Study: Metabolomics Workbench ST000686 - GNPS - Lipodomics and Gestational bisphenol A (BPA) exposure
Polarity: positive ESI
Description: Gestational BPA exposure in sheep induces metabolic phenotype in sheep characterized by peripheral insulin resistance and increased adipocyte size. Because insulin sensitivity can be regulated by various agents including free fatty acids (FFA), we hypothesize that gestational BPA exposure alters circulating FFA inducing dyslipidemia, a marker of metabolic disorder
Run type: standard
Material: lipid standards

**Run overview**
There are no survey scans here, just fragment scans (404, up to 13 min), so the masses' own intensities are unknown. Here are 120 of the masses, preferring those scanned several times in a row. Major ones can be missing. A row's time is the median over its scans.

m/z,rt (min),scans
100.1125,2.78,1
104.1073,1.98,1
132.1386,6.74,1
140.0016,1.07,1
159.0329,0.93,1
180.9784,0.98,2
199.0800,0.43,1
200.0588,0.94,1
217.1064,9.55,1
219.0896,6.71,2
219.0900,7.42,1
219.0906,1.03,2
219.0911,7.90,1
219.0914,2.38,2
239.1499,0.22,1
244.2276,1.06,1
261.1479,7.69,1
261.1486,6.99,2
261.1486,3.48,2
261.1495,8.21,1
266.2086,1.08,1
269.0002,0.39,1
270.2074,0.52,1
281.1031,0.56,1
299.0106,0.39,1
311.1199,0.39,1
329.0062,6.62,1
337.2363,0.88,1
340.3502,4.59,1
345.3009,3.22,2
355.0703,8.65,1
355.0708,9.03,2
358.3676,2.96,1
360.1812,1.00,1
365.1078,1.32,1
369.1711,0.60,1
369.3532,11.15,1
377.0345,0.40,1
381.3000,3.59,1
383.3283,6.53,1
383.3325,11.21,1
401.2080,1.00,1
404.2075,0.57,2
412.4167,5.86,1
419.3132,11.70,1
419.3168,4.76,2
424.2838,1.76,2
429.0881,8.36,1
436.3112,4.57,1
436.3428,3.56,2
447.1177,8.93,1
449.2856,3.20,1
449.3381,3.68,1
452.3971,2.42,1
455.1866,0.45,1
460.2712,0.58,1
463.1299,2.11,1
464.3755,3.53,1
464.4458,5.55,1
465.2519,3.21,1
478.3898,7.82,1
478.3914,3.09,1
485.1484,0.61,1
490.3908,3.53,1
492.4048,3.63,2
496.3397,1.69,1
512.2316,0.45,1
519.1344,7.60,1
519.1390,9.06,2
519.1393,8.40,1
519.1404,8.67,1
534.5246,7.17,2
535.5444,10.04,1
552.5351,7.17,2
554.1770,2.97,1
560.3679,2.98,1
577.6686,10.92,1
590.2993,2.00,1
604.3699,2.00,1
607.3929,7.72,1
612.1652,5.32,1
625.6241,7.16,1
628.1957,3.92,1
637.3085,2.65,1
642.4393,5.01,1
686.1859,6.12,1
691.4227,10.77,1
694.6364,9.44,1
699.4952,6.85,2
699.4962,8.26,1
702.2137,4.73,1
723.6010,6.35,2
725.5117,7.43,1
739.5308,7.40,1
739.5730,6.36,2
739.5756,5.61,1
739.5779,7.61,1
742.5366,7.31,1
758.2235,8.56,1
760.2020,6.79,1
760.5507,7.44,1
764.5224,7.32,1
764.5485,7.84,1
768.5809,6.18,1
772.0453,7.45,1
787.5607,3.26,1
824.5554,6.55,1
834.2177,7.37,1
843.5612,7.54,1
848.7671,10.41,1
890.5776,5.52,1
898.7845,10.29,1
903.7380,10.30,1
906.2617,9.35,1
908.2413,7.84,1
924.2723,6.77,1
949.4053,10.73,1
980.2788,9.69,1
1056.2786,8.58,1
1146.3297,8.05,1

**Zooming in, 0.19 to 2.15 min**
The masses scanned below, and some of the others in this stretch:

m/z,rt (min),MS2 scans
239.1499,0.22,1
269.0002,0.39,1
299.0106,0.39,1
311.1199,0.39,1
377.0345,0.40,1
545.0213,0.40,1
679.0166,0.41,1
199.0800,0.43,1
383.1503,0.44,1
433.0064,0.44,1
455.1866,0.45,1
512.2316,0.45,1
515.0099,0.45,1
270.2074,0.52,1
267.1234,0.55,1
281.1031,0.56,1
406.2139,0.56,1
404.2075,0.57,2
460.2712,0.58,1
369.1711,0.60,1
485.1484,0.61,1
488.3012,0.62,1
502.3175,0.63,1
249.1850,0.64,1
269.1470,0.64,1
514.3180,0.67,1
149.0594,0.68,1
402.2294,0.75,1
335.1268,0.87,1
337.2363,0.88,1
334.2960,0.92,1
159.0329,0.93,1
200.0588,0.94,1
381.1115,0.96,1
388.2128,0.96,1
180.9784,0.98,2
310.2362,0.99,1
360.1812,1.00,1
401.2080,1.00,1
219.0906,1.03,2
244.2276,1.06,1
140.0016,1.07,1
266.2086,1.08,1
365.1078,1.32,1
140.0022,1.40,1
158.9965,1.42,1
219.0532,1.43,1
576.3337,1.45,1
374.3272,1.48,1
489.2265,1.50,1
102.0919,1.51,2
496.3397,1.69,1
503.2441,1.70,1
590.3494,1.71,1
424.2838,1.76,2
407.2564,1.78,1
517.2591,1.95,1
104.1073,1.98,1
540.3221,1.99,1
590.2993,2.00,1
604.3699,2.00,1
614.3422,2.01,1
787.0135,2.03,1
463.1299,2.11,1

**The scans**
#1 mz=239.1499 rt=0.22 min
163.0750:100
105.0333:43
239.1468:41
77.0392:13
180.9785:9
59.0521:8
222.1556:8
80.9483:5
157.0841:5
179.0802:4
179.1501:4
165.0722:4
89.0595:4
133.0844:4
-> Candidate ion formulas, none certain: C11H19N4O2+ 0.14. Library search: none.

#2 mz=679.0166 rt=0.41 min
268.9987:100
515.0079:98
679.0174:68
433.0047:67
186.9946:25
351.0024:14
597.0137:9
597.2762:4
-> Reads as salt cluster ion (C16H24O16Na9+). Confidence 0.87.

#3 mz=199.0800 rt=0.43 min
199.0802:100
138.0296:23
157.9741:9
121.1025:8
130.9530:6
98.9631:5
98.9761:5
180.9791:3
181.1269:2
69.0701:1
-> Low-mass fragments fit 121.1025 C9H13+, 69.0701 C5H9+. No confident formula. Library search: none.

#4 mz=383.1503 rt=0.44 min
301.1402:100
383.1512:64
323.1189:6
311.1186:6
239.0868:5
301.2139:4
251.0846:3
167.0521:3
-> No confident formula. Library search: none.

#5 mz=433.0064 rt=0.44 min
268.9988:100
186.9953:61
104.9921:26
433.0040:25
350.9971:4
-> Reads as salt cluster ion (C10H15O10Na6+). Confidence 0.83.

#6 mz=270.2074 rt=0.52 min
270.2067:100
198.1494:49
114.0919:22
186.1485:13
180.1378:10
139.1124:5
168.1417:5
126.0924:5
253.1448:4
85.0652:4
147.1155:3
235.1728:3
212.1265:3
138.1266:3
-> C15H28NO3+; most likely C15H27NO3 as [M+H]+. No structure assigned. Confidence 0.74.
Peaks:
85.0652: C5H9O+
114.0919: C6H12NO+
126.0924: C7H12NO+
138.1266: C9H16N+
139.1124: C9H15O+
147.1155: C11H15+
180.1378: C11H18NO+ loss of C4H10O2
186.1485: C10H20NO2+ loss of C5H8O
198.1494: C11H20NO2+ loss of C4H8O
212.1265: C11H18NO3+ loss of C4H10
270.2067: C15H28NO3+ (precursor)

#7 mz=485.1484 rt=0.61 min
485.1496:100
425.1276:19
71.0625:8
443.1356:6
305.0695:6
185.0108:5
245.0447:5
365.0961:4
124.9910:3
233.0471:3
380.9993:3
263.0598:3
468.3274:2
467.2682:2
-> Mass differences fit C2H2O to 443.1356, C2H4O2 to 425.1276. No confident formula. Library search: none.

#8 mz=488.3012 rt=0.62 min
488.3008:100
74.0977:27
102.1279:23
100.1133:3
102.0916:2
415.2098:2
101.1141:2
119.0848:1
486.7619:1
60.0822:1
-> Low-mass fragments fit 102.1279 C6H16N+, 100.1133 C6H14N+, 74.0977 C4H12N+. Candidate ion formulas, none certain: C28H42NO6+ 0.43; C21H47NO9P+ 0.16. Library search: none.

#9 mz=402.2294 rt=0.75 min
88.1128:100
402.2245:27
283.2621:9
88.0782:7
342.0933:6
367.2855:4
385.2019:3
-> Low-mass fragments fit 88.1128 C5H14N+. Candidate ion formulas, none certain: C20H36NO5S+ 0.18. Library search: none.

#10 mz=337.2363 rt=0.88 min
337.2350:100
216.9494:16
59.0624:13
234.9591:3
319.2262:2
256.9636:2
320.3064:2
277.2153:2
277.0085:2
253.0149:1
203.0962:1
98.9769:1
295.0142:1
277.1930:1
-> Mass differences fit H2O to 319.2262. No confident formula. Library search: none.

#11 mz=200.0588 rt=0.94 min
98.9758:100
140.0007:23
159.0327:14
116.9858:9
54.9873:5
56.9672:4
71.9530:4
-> Reads as calcium adduct ion (CaC7H14NO3+). Confidence 0.58.

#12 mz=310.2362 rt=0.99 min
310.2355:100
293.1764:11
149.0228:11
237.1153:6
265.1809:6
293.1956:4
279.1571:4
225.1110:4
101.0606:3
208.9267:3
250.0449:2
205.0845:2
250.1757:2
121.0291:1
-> Ion formula C16H33NNaO3+; adduct and structure open. This ion alone may not settle the call.

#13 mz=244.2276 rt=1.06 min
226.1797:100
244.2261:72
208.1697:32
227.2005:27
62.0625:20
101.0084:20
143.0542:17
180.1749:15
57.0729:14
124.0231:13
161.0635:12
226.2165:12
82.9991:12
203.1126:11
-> Ion formula C14H30NO2+; adduct and structure open.

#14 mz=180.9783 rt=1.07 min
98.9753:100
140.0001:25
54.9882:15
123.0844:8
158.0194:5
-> Reads as inorganic or metal-containing ion. Confidence 0.80.

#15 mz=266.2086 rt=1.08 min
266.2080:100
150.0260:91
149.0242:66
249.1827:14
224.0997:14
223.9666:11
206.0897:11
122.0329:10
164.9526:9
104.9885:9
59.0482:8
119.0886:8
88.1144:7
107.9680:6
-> Ion formula C14H29NNaO2+; adduct and structure open. This ion alone may not settle the call.

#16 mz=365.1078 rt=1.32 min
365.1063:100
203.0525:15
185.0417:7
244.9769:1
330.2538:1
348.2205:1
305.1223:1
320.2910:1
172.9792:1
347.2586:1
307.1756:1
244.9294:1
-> Best ion formula, uncertain: C12H22NaO11+. A better scan would help confirm this. Confidence 0.70.
Peaks:
185.0417: C6H10NaO5+
203.0525: C6H12NaO6+
365.1063: C12H22NaO11+ (precursor)

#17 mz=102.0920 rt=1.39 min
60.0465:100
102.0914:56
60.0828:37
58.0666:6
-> Best ion formula, uncertain: C5H12NO+.

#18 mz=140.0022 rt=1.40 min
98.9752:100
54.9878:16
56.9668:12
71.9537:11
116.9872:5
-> Reads as inorganic or metal-containing ion. Confidence 0.80.

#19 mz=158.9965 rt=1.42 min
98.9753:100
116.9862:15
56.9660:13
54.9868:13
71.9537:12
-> Reads as inorganic or metal-containing ion. Confidence 0.80.

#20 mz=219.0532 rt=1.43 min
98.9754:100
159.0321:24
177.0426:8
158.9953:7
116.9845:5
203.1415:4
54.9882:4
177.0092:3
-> Reads as metal adduct ion. Confidence 0.60.

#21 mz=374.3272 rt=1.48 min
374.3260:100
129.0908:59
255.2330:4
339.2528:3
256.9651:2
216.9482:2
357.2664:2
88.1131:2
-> Candidate ion formulas, none certain: C21H44NO4+ 0.67. Assuming C21H44NO4+: peaks explained: 255.2330 C16H31O2+, 129.0908 C7H13O2+. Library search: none.

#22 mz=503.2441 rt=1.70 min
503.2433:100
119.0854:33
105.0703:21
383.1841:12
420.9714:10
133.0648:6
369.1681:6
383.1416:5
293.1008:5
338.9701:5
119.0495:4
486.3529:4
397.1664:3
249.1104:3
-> Low-mass fragments fit 119.0854 C9H11+, 105.0703 C8H9+. No confident formula. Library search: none.

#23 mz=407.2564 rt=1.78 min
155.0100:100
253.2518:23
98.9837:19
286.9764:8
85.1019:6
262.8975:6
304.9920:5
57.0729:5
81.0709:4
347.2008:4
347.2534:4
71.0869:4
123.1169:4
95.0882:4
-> Low-mass fragments fit 85.1019 C6H13+. Candidate ion formulas, none certain: C20H40O6P+ 0.39. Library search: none.

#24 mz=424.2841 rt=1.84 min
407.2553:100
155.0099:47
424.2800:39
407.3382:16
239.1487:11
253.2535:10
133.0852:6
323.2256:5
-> Best ion formula, uncertain: C20H43NO6P+. This ion alone may not settle the call. Confidence 0.66.
Peaks:
133.0852: C6H13O3+
155.0099: C3H8O5P+
253.2535: C17H33O+
407.2553: C20H40O6P+ loss of NH3
424.2800: C20H43NO6P+ (precursor)

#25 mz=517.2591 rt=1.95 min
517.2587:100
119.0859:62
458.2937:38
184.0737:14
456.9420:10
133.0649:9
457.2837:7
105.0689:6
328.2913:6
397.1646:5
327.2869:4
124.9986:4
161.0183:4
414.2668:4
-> Low-mass fragments fit 119.0859 C9H11+. No confident formula. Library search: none.

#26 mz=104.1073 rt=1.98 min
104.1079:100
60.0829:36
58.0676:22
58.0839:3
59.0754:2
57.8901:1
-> Best ion formula, uncertain: C5H14NO+. A better scan would help confirm this.

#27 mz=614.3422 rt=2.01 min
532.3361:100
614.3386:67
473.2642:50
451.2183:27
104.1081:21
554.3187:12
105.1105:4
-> Mass differences fit C2H4O2 to 554.3187. Low-mass fragments fit 104.1081 C5H14NO+. Possible markers: 104.1081 (choline). No confident formula. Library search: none.

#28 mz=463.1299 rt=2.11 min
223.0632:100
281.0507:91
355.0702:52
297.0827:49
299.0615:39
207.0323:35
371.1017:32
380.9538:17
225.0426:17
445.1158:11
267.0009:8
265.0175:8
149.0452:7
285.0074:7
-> Mass differences fit H2O to 445.1158. No confident formula. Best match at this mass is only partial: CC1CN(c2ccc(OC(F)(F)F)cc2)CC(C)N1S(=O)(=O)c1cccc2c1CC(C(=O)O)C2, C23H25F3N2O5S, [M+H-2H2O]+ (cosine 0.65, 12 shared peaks).

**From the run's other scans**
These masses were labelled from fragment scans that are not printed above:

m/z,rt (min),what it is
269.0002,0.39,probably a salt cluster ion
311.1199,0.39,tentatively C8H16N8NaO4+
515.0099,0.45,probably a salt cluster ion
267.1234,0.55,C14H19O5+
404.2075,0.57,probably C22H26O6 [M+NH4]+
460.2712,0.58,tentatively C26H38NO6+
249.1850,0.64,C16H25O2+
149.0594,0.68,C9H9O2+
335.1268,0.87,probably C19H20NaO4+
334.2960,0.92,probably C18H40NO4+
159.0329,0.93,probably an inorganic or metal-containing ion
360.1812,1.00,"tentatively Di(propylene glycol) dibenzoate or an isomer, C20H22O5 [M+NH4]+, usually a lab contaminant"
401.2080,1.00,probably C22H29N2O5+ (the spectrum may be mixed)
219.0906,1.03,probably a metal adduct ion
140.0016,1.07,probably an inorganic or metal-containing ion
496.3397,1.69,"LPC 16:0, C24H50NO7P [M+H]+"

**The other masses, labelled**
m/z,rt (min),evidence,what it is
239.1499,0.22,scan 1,unknown
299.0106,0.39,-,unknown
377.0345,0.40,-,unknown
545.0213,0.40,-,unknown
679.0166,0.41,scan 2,probably a salt cluster ion
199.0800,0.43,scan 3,unknown
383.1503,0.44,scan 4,unknown
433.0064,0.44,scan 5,probably a salt cluster ion
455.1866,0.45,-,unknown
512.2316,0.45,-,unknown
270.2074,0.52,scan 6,probably C15H27NO3 [M+H]+
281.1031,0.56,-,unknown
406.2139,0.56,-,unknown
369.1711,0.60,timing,probably [M+H-H2O]+ of the molecule that gives 404.2075 (C22H26O6)
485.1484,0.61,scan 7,unknown
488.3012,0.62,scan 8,unknown
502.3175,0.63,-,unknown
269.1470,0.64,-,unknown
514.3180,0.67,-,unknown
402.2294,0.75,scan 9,unknown
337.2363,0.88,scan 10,unknown
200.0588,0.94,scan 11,probably a calcium adduct ion
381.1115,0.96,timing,"probably [M+K]+ of the molecule that gives 360.1812 (tentatively Di(propylene glycol) dibenzoate or an isomer), usually a lab contaminant"
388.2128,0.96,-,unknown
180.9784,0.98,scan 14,probably an inorganic or metal-containing ion
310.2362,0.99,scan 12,probably C16H33NNaO3+
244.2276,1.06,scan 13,probably C14H30NO2+
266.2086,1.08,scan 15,probably C14H29NNaO2+
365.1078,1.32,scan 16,tentatively C12H22NaO11+
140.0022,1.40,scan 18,probably an inorganic or metal-containing ion
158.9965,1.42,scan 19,probably an inorganic or metal-containing ion
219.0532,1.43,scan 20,probably a metal adduct ion
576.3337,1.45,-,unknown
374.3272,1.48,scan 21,unknown
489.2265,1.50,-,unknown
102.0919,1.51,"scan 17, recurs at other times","tentatively C5H12NO+ (perhaps background, or a peak's tail)"
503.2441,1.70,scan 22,unknown
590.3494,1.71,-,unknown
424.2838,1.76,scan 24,tentatively C20H43NO6P+
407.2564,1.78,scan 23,unknown
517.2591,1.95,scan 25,unknown
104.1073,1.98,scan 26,tentatively C5H14NO+
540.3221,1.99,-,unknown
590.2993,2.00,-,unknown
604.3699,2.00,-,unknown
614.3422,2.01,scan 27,unknown
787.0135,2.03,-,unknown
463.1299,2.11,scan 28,unknown

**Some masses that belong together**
- At 0.57 min, 2 masses probably come from one molecule, C22H26O6: 404.2075 [M+NH4]+ and 369.1711 [M+H-H2O]+.
- At 1.00 min, 2 masses probably come from one molecule, tentatively Di(propylene glycol) dibenzoate or an isomer (C20H22O5), usually a lab contaminant: 360.1812 [M+NH4]+ and 381.1115 [M+K]+.